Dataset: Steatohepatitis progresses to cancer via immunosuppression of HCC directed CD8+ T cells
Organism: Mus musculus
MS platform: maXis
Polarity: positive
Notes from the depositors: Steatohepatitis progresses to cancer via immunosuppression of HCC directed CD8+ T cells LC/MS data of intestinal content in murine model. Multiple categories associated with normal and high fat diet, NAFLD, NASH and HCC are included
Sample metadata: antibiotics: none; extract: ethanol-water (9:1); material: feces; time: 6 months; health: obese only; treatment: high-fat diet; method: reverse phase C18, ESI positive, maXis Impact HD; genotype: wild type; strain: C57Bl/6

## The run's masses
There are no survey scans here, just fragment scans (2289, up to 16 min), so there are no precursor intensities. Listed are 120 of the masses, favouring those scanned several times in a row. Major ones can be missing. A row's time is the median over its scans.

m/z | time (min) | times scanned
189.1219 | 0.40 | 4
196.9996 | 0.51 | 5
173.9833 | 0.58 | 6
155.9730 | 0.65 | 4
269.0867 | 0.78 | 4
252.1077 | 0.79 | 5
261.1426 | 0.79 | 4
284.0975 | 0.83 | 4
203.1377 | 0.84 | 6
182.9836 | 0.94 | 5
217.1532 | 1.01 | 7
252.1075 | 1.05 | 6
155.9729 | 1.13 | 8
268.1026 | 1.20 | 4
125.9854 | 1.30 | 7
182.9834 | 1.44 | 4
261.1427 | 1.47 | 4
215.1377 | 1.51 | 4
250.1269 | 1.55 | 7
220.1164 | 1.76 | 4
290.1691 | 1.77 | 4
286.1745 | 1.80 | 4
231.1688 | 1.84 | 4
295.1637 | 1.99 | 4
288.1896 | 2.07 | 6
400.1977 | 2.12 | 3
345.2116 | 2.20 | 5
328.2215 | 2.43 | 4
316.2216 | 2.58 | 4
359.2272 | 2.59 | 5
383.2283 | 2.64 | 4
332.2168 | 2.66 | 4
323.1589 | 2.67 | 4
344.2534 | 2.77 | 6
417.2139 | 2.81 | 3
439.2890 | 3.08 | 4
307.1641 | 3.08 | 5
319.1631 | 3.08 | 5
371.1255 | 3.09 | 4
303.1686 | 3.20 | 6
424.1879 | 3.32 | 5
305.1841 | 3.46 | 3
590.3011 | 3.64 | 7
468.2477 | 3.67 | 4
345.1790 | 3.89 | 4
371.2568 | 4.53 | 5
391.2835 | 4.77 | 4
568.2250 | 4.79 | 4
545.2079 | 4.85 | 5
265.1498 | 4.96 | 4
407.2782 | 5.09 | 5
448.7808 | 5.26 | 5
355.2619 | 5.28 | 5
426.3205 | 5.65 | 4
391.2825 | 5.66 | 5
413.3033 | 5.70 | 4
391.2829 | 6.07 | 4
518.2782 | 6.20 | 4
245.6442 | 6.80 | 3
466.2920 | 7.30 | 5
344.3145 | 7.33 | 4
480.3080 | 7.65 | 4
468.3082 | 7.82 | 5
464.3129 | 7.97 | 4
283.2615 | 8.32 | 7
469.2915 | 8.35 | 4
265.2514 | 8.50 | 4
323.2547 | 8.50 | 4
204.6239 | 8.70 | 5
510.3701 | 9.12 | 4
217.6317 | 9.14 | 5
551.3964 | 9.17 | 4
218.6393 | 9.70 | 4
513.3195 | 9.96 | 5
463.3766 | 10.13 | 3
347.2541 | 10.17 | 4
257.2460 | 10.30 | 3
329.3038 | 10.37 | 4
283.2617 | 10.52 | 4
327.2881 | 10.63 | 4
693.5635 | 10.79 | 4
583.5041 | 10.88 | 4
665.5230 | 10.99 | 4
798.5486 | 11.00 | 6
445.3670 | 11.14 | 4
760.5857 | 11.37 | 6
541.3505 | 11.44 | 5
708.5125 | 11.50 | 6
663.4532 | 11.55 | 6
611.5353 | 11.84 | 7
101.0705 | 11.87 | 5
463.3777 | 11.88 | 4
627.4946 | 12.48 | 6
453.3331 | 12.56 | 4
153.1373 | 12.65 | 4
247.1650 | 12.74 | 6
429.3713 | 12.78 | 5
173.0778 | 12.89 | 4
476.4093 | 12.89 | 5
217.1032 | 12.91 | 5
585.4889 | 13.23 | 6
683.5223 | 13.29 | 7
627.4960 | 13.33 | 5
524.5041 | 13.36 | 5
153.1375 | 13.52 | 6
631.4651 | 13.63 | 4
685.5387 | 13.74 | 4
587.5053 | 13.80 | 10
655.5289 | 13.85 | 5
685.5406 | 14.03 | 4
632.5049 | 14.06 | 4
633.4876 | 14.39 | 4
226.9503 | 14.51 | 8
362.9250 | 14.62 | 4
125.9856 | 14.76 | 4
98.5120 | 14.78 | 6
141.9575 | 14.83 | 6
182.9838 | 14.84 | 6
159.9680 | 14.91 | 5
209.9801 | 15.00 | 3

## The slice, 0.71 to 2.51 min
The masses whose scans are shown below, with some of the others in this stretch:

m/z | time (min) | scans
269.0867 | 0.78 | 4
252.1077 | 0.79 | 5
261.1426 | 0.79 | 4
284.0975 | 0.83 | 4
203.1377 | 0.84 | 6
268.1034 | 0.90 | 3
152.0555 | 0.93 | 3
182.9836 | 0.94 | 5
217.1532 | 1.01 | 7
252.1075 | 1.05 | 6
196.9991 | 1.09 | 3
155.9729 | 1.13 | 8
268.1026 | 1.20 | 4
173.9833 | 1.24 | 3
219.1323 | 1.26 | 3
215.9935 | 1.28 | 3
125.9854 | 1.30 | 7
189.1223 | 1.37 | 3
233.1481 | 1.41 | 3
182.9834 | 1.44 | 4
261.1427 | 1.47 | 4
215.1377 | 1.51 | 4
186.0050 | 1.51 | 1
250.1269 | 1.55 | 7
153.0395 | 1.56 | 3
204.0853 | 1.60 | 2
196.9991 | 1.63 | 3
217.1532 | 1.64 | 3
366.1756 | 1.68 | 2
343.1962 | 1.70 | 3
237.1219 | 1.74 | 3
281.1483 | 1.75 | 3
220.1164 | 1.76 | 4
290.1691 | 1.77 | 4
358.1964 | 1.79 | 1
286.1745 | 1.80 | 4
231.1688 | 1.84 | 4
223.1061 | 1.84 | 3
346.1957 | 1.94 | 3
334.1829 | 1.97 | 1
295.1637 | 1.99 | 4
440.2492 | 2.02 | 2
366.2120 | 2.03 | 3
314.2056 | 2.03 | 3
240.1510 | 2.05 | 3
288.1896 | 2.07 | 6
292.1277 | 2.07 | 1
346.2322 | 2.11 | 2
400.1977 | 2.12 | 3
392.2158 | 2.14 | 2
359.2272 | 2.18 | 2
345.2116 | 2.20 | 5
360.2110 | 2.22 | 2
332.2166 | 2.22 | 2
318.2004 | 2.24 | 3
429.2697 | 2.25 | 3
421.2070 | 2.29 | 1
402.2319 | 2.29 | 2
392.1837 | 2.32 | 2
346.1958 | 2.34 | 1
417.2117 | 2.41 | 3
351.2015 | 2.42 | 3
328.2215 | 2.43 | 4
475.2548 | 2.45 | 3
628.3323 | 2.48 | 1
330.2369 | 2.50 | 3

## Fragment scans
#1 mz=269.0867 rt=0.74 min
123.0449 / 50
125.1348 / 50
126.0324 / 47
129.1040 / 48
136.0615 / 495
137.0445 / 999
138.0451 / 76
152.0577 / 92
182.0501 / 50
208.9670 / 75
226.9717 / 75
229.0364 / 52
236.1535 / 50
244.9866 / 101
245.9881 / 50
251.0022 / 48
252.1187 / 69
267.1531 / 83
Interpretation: Ion C10H13N4O5+, likely [M+H]+ of C10H12N4O5; structure open. Estimated probability 0.95. Class: Purine nucleosides.
Peak formulas, by exact mass: 137.0445 = C5H5N4O+
Candidates for C10H12N4O5 [M+H]+, with the chance of each: Allopurinol riboside, OCC1OC(n2ncc3c(O)ncnc32)C(O)C1O, p=0.26; other, p=0.74

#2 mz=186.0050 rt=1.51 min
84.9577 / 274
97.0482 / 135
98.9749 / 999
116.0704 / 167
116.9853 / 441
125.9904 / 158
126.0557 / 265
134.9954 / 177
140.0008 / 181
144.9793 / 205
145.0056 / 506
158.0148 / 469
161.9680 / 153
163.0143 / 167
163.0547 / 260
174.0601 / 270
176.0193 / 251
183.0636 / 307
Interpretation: No confident formula. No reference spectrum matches.

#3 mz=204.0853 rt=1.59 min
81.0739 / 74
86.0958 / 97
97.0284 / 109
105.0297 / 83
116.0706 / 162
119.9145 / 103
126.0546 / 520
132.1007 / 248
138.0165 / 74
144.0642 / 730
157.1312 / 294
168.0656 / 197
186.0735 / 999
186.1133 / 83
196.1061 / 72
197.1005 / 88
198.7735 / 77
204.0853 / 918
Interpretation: Ion formula C8H14NO5+; adduct and structure open. Possibly formed in the source. Estimated probability 0.98.
Peak formulas, by exact mass: 86.0958 = C5H12N+; 97.0284 = C5H5O2+; 116.0706 = C5H10NO2+ (C3H4O3 lost); 126.0546 = C6H8NO2+ (C2H6O3 lost); 132.1007 = C6H14NO2+ (C2O3 lost); 138.0165 = C6H4NO3+; 144.0642 = C6H10NO3+ (C2H4O2 lost); 168.0656 = C8H10NO3+ (2 H2O lost); 186.0735 = C8H12NO4+ (H2O lost); 204.0853 = C8H14NO5+ precursor

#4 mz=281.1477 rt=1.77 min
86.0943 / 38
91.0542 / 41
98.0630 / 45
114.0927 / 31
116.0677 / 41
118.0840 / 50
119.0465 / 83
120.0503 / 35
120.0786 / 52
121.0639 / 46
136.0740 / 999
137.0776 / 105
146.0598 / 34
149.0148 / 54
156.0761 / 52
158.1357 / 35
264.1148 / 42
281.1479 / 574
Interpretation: Ion C14H21N2O4+, likely [M+H]+ of C14H20N2O4; structure open. Estimated probability 0.96.
Peak formulas, by exact mass: 91.0542 = C7H7+; 121.0639 = C8H9O+; 136.0740 = C8H10NO+; 281.1479 = C14H21N2O4+ precursor

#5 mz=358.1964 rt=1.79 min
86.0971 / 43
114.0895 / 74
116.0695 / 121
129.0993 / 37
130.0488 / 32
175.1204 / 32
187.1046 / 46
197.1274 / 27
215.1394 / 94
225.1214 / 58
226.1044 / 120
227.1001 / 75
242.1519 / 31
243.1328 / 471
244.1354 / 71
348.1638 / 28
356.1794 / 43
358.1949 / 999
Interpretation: Ion C16H28N3O6+, likely [M+H]+ of C16H27N3O6; structure open. Estimated probability 0.94.
Peak formulas, by exact mass: 86.0971 = C5H12N+; 114.0895 = C6H12NO+; 116.0695 = C5H10NO2+; 130.0488 = C5H8NO3+; 197.1274 = C10H17N2O2+; 215.1394 = C10H19N2O3+; 225.1214 = C11H17N2O3+; 226.1044 = C11H16NO4+; 227.1001 = C10H15N2O4+; 243.1328 = C11H19N2O4+; 358.1949 = C16H28N3O6+ precursor
Candidates for C16H27N3O6 [M+H]+, with the chance of each: NCCCCCC(=O)NC(CCC(=O)O)C(=O)N1CCCC1C(=O)O (in silico), p=0.17; other, p=0.83

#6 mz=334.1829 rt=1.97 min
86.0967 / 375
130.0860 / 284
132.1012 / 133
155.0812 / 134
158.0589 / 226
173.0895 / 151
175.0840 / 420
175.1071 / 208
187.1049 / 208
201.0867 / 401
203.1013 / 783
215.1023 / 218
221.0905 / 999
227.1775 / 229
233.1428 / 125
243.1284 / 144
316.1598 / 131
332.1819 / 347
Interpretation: Low-mass fragments fit 86.0967 C5H12N+. Often a marker: 86.0967 (leucine or isoleucine immonium); isomers are possible. No confident formula. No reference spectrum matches.

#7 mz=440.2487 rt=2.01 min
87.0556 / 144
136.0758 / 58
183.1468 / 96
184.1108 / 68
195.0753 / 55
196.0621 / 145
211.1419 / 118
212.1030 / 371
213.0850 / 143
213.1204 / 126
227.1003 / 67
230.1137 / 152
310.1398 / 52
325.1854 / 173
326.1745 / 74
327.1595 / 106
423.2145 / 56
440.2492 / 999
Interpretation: Ion C20H34N5O6+, likely [M+H]+ of C20H33N5O6; structure open. Estimated probability 0.97.
Peak formulas, by exact mass: 87.0556 = C3H7N2O+; 136.0758 = C8H10NO+; 184.1108 = C13H14N+; 195.0753 = C9H11N2O3+; 211.1419 = C11H19N2O2+; 213.0850 = C9H13N2O4+; 227.1003 = C10H15N2O4+; 325.1854 = C15H25N4O4+; 440.2492 = C20H34N5O6+ precursor

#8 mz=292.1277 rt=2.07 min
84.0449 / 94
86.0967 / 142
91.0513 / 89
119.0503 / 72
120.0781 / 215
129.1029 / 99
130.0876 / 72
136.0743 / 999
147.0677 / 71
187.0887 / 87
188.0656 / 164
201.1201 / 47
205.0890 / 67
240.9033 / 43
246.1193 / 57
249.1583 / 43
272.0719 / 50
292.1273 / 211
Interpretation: Ion formula probably C14H18N3O4+. Estimated probability 0.59. Class: Carboxylic acids and derivatives.
Peak formulas, by exact mass: 84.0449 = C4H6NO+; 86.0967 = C5H12N+; 129.1029 = C6H13N2O+; 136.0743 = C8H10NO+; 188.0656 = C6H10N3O4+; 292.1273 = C14H18N3O4+ precursor

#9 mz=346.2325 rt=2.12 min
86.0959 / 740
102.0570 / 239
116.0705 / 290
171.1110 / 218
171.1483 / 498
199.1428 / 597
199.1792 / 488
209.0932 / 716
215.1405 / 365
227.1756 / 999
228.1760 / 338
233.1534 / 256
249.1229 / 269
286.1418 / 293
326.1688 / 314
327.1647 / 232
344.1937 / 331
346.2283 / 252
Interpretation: Ion C16H32N3O5+, likely [M+H]+ of C16H31N3O5; structure open. This scan alone may not settle the call. Estimated probability 0.90.
Peak formulas, by exact mass: 86.0959 = C5H12N+; 116.0705 = C5H10NO2+; 171.1110 = C8H15N2O2+; 171.1483 = C9H19N2O+; 199.1428 = C10H19N2O2+; 199.1792 = C11H23N2O+; 227.1756 = C12H23N2O2+; 233.1534 = C15H21O2+; 346.2283 = C16H32N3O5+ precursor

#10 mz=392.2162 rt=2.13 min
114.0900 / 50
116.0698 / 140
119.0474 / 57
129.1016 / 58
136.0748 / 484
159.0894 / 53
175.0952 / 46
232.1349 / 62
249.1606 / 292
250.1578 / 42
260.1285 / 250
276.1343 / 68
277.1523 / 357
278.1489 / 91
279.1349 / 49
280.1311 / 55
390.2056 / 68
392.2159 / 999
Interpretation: Tentatively Leu-Tyr-Pro, CC(C)CC(N)C(=O)NC(Cc1ccc(O)cc1)C(=O)N1CCCC1C(=O)O or a related isomer (C20H29N3O5, [M+H]+). Estimated probability 0.50. Class: Carboxylic acids and derivatives.
Peak formulas, by exact mass: 114.0900 = C6H12NO+; 116.0698 = C5H10NO2+; 129.1016 = C6H13N2O+; 136.0748 = C8H10NO+; 159.0894 = C10H11N2+; 175.0952 = C8H15O4+; 250.1578 = C18H20N+; 260.1285 = C15H18NO3+; 277.1523 = C15H21N2O3+; 278.1489 = C14H20N3O3+; 280.1311 = C18H18NO2+; 392.2159 = C20H30N3O5+ precursor
Candidates for C20H29N3O5 [M+H]+, with the chance of each: Leu-Tyr-Pro, CC(C)CC(N)C(=O)NC(Cc1ccc(O)cc1)C(=O)N1CCCC1C(=O)O, p=0.08; Ile-Tyr-Pro, CCC(C)C(N)C(=O)NC(Cc1ccc(O)cc1)C(=O)N1CCCC1C(=O)O, p=0.05; Tyr-Ile-Pro, CCC(C)C(NC(=O)C(N)Cc1ccc(O)cc1)C(=O)N1CCCC1C(=O)O, p=0.04; Tyr-Leu-Pro, CC(C)CC(NC(=O)C(N)Cc1ccc(O)cc1)C(=O)N1CCCC1C(=O)O, p=0.04; NCCCCCC(=O)NC(Cc1ccc(O)cc1)C(=O)N1CCCC1C(=O)O (in silico), p=0.03; other, p=0.76

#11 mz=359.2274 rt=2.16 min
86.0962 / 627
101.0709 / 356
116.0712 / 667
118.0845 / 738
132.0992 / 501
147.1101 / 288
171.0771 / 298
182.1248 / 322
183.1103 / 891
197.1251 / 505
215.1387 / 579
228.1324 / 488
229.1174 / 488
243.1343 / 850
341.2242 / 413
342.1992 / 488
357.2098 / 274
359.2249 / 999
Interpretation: Ion formula probably C16H31N4O5+. Estimated probability 0.57.
Peak formulas, by exact mass: 86.0962 = C5H12N+; 101.0709 = C4H9N2O+; 116.0712 = C5H10NO2+; 171.0771 = C7H11N2O3+; 183.1103 = C9H15N2O2+; 197.1251 = C5H17N4O4+; 215.1387 = C10H19N2O3+; 228.1324 = C10H18N3O3+; 229.1174 = C10H17N2O4+; 243.1343 = C11H19N2O4+; 342.1992 = C16H28N3O5+ (NH3 lost); 359.2249 = C16H31N4O5+ precursor
Candidates for C16H30N4O5 [M+H]+, with the chance of each: Leu-Asn-Ile, CCC(C)C(NC(=O)C(CC(N)=O)NC(=O)C(N)CC(C)C)C(=O)O, p=0.10; Val-Gln-Ile, CCC(C)C(NC(=O)C(CCC(N)=O)NC(=O)C(N)C(C)C)C(=O)O, p=0.07; Val-Gln-Leu, CC(C)CC(NC(=O)C(CCC(N)=O)NC(=O)C(N)C(C)C)C(=O)O, p=0.04; other, p=0.79

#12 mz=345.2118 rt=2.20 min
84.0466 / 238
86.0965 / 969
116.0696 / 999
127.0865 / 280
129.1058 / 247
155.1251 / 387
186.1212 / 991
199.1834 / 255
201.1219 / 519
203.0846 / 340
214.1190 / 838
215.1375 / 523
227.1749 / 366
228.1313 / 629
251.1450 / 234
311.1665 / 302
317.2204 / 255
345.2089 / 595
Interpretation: Ion C15H29N4O5+, likely [M+H]+ of C15H28N4O5; structure open. This scan alone may not settle the call. Estimated probability 0.91.
Peak formulas, by exact mass: 86.0965 = C5H12N+; 116.0696 = C5H10NO2+; 127.0865 = C6H11N2O+; 186.1212 = C8H16N3O2+; 201.1219 = C9H17N2O3+; 215.1375 = C10H19N2O3+; 227.1749 = C12H23N2O2+; 228.1313 = C10H18N3O3+; 345.2089 = C15H29N4O5+ precursor
Candidates for C15H28N4O5 [M+H]+, with the chance of each: Ile-Asn-Val, CCC(C)C(N)C(=O)NC(CC(N)=O)C(=O)NC(C(=O)O)C(C)C, p=0.13; Leu-Asn-Val, CC(C)CC(N)C(=O)NC(CC(N)=O)C(=O)NC(C(=O)O)C(C)C, p=0.08; other, p=0.79

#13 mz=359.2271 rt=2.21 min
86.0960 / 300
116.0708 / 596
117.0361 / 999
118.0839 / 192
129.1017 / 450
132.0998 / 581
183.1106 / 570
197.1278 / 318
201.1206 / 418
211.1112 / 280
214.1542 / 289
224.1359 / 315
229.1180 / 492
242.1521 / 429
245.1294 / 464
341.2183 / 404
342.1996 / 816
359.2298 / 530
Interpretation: Ion C16H31N4O5+, likely [M+H]+ of C16H30N4O5; structure open. This scan alone may not settle the call. Estimated probability 0.90.
Peak formulas, by exact mass: 86.0960 = C5H12N+; 116.0708 = C5H10NO2+; 129.1017 = C6H13N2O+; 183.1106 = C9H15N2O2+; 197.1278 = C10H17N2O2+; 201.1206 = C9H17N2O3+; 214.1542 = C10H20N3O2+; 229.1180 = C10H17N2O4+; 245.1294 = C14H17N2O2+; 341.2183 = C16H29N4O4+ (H2O lost); 342.1996 = C16H28N3O5+ (NH3 lost); 359.2298 = C16H31N4O5+ precursor

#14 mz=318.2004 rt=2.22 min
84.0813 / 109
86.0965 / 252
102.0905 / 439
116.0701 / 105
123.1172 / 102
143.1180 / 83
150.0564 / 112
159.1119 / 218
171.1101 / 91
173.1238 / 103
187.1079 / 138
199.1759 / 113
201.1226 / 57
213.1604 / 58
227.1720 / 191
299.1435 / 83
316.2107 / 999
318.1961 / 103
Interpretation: Ion formula C14H28N3O5+; adduct and structure open. This scan alone may not settle the call.

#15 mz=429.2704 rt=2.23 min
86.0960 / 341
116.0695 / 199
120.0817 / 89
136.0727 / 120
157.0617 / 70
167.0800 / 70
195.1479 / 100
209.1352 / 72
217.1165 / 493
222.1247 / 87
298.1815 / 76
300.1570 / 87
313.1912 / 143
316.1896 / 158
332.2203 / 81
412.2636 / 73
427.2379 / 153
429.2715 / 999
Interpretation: Ion C20H37N4O6+, likely [M+H]+ of C20H36N4O6; structure open. Estimated probability 0.92. Class: Polypeptides. This scan alone may not settle the call.
Peak formulas, by exact mass: 86.0960 = C5H12N+; 116.0695 = C5H10NO2+; 167.0800 = C8H11N2O2+; 195.1479 = C11H19N2O+; 217.1165 = C9H17N2O4+; 222.1247 = C16H16N+; 300.1570 = C18H22NO3+; 313.1912 = C19H25N2O2+; 316.1896 = C19H26NO3+; 429.2715 = C20H37N4O6+ precursor

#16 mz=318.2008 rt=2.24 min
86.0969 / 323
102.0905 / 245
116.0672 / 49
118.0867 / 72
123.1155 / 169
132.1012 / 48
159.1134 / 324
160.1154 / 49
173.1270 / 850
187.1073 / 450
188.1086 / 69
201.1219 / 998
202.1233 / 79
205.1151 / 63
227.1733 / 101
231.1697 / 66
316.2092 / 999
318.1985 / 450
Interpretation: Ion C14H28N3O5+, likely [M+H]+ of C14H27N3O5; structure open. Estimated probability 0.97. Class: Carboxylic acids and derivatives.
Peak formulas, by exact mass: 86.0969 = C5H12N+; 102.0905 = C5H12NO+; 118.0867 = C5H12NO2+; 123.1155 = C9H15+; 132.1012 = C6H14NO2+; 159.1134 = C7H15N2O2+; 173.1270 = C8H17N2O2+; 187.1073 = C8H15N2O3+; 201.1219 = C9H17N2O3+; 227.1733 = C12H23N2O2+ (C2H5NO3 lost); 231.1697 = C11H23N2O3+ (C3H5NO2 lost); 318.1985 = C14H28N3O5+ precursor

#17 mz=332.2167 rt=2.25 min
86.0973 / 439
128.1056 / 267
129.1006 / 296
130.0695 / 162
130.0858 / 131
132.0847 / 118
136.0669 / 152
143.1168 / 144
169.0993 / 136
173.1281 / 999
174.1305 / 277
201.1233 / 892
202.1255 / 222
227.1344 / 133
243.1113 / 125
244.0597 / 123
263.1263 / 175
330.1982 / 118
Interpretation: Ion formula probably C15H30N3O5+. Estimated probability 0.57.
Peak formulas, by exact mass: 86.0973 = C5H12N+; 128.1056 = C7H14NO+; 129.1006 = C6H13N2O+; 130.0858 = C6H12NO2+; 143.1168 = C7H15N2O+; 169.0993 = C13H13+; 173.1281 = C8H17N2O2+; 201.1233 = C9H17N2O3+
Candidates for C15H29N3O5 [M+H]+, with the chance of each: Ser-Leu-Leu, CC(C)CC(NC(=O)C(CC(C)C)NC(=O)C(N)CO)C(=O)O, p=0.19; Ser-Ile-Ile, CCC(C)C(NC(=O)C(NC(=O)C(N)CO)C(C)CC)C(=O)O, p=0.10; Ser-Ile-Leu, CCC(C)C(NC(=O)C(N)CO)C(=O)NC(CC(C)C)C(=O)O, p=0.08; Thr-Val-Leu, CC(C)CC(NC(=O)C(NC(=O)C(N)C(C)O)C(C)C)C(=O)O, p=0.06; Ser-Leu-Ile, CCC(C)C(NC(=O)C(CC(C)C)NC(=O)C(N)CO)C(=O)O, p=0.04; other, p=0.53

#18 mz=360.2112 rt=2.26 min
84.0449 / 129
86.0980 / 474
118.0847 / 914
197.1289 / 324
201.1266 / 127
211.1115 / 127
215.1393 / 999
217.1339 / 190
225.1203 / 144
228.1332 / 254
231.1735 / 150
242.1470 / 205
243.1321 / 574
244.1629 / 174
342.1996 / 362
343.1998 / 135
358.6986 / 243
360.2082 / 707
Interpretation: Ion C16H30N3O6+, likely [M+H]+ of C16H29N3O6; structure open. This scan alone may not settle the call. Estimated probability 0.92.
Peak formulas, by exact mass: 84.0449 = C4H6NO+; 118.0847 = C5H12NO2+; 197.1289 = C10H17N2O2+; 201.1266 = C14H17O+; 211.1115 = C15H15O+; 215.1393 = C10H19N2O3+; 217.1339 = C13H17N2O+; 228.1332 = C10H18N3O3+; 242.1470 = C11H20N3O3+; 243.1321 = C11H19N2O4+; 244.1629 = C11H22N3O3+; 342.1996 = C16H28N3O5+ (H2O lost); 360.2082 = C16H30N3O6+ precursor

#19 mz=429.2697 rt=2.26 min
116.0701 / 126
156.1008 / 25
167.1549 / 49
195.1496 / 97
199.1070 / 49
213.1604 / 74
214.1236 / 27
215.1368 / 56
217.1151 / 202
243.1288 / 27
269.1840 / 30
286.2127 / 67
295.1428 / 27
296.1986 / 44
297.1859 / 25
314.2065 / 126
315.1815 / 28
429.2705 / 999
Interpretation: Ion formula probably C20H37N4O6+. Estimated probability 0.57.
Peak formulas, by exact mass: 116.0701 = C5H10NO2+; 156.1008 = C8H14NO2+; 195.1496 = C11H19N2O+; 199.1070 = C9H15N2O3+; 213.1604 = C11H21N2O2+; 215.1368 = C10H19N2O3+; 217.1151 = C9H17N2O4+; 243.1288 = C6H19N4O6+; 269.1840 = C14H25N2O3+; 314.2065 = C15H28N3O4+; 315.1815 = C17H23N4O2+; 429.2705 = C20H37N4O6+ precursor

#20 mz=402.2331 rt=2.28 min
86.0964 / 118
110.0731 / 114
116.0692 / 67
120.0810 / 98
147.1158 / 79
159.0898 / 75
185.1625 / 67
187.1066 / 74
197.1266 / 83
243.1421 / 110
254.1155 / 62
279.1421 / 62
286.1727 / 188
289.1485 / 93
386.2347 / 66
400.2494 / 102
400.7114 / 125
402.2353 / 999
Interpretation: Low-mass fragments fit 120.0810 C8H10N+, 116.0692 C5H10NO2+, 86.0964 C5H12N+. Often a marker: 120.0810 (phenylalanine immonium), 86.0964 (leucine or isoleucine immonium); isomers are possible. No confident formula. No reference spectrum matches.

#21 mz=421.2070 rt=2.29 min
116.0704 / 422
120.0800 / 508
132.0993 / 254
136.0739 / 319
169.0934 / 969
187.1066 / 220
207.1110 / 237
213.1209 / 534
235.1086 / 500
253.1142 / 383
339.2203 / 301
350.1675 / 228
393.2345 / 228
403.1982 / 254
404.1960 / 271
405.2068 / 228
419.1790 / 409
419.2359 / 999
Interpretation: Losses from the precursor: H2O to 403.1982. Low-mass fragments fit 120.0800 C8H10N+, 116.0704 C5H10NO2+. Often a marker: 120.0800 (phenylalanine immonium); isomers are possible. No confident formula. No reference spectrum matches.

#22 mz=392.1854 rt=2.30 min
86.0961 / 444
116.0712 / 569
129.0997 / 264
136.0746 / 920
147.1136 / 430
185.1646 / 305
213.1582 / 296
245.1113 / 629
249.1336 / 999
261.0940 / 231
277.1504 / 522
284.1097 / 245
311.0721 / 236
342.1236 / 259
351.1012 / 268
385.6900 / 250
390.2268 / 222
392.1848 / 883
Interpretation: Low-mass fragments fit 116.0712 C5H10NO2+, 86.0961 C5H12N+. Often a marker: 86.0961 (leucine or isoleucine immonium); isomers are possible. No confident formula. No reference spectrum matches.

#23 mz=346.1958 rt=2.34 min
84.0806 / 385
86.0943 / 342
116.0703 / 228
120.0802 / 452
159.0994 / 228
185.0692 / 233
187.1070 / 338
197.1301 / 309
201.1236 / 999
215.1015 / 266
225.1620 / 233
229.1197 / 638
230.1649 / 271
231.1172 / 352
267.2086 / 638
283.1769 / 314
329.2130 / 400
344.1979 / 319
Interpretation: Ion formula C15H28N3O6+; adduct and structure open. This scan alone may not settle the call.

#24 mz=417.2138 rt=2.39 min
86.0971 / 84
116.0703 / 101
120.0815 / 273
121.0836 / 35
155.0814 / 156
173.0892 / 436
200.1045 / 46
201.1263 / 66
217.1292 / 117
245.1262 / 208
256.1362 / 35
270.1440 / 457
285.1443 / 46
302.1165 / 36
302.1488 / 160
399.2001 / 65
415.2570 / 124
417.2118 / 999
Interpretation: Likely NC(Cc1ccccc1)C(=O)N1CCCC1C(=O)NCC(=O)N1CCCC1C(=O)O or a close isomer (C21H28N4O5, [M+H]+). Estimated probability 0.72. Class: Polypeptides.
Peak formulas, by exact mass: 86.0971 = C5H12N+; 116.0703 = C5H10NO2+; 120.0815 = C8H10N+; 155.0814 = C7H11N2O2+; 201.1263 = C14H17O+; 217.1292 = C8H17N4O3+; 245.1262 = C14H17N2O2+; 270.1440 = C12H20N3O4+; 285.1443 = C13H21N2O5+; 302.1165 = C20H16NO2+; 302.1488 = C16H20N3O3+; 399.2001 = C21H27N4O4+ (H2O lost); 417.2118 = C21H29N4O5+ precursor

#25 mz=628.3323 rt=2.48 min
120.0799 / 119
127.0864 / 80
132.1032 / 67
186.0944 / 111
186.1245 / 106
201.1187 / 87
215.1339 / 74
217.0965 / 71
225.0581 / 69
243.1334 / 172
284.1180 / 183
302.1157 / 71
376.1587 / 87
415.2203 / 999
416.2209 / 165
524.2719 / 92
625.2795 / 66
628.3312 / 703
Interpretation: Ion C27H46N7O10+, likely [M+H]+ of C27H45N7O10; structure open. This scan alone may not settle the call. Estimated probability 0.89.
Peak formulas, by exact mass: 120.0799 = C8H10N+; 127.0864 = C6H11N2O+; 217.0965 = C12H13N2O2+; 524.2719 = C24H38N5O8+; 628.3312 = C27H46N7O10+ precursor

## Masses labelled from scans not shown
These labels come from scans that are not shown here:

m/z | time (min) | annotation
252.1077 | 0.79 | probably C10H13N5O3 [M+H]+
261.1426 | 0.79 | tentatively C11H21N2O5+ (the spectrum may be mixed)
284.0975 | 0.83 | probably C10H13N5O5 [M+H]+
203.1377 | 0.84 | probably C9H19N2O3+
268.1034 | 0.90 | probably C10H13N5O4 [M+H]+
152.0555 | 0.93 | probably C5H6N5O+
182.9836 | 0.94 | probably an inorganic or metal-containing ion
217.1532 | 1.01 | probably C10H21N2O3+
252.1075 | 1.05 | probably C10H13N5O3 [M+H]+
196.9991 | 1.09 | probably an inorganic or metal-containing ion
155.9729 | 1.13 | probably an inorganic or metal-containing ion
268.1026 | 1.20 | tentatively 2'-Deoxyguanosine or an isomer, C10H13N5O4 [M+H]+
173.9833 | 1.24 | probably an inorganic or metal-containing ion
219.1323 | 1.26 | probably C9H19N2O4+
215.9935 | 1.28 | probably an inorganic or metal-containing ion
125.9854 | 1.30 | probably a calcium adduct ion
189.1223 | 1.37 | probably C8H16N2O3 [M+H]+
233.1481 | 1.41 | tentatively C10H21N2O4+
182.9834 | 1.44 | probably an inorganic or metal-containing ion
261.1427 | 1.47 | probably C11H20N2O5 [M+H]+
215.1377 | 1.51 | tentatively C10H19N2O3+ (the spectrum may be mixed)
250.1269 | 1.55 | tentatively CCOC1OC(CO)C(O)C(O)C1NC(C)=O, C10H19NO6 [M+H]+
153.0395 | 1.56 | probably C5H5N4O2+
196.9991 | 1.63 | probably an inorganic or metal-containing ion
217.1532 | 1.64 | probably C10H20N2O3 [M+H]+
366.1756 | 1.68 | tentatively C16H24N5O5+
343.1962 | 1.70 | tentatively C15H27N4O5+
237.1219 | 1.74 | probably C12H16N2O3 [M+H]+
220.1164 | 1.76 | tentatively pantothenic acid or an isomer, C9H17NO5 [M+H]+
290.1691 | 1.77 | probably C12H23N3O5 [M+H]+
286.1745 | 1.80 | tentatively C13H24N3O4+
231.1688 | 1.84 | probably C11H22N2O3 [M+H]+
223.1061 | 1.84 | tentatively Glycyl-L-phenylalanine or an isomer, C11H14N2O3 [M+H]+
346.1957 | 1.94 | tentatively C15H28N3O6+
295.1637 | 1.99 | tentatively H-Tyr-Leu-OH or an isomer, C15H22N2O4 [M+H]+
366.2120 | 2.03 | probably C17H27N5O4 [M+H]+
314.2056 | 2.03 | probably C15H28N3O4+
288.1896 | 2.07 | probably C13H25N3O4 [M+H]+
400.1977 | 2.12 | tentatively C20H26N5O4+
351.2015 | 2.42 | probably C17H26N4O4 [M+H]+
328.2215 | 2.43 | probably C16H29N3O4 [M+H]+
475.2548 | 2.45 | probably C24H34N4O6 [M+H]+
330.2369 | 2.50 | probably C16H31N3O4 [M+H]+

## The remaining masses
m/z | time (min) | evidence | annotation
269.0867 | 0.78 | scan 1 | probably C10H12N4O5 [M+H]+
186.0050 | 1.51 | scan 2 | unlabelled
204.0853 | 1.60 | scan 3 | C8H14NO5+
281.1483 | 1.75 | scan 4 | probably C14H20N2O4 [M+H]+
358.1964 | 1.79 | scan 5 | probably C16H27N3O6 [M+H]+
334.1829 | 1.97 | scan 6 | unlabelled
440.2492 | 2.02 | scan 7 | probably C20H33N5O6 [M+H]+
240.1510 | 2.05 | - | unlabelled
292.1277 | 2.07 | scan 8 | tentatively C14H18N3O4+
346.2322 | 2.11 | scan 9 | probably C16H31N3O5 [M+H]+
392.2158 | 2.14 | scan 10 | tentatively Leu-Tyr-Pro or an isomer, C20H29N3O5 [M+H]+
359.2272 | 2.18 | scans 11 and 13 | probably C16H30N4O5 [M+H]+
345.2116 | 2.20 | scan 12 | probably C15H28N4O5 [M+H]+
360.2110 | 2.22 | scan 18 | probably C16H29N3O6 [M+H]+
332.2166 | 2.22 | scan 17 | tentatively C15H30N3O5+
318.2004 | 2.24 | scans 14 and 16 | probably C14H27N3O5 [M+H]+
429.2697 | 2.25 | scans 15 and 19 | probably C20H36N4O6 [M+H]+
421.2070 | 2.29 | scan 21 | unlabelled
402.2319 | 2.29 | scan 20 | unlabelled
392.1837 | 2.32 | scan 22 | unlabelled
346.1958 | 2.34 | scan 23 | probably C15H28N3O6+
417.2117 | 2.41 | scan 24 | likely NC(Cc1ccccc1)C(=O)N1CCCC1C(=O)NCC(=O)N1CCCC1C(=O)O or an isomer, C21H28N4O5 [M+H]+
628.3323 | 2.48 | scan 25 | probably C27H45N7O10 [M+H]+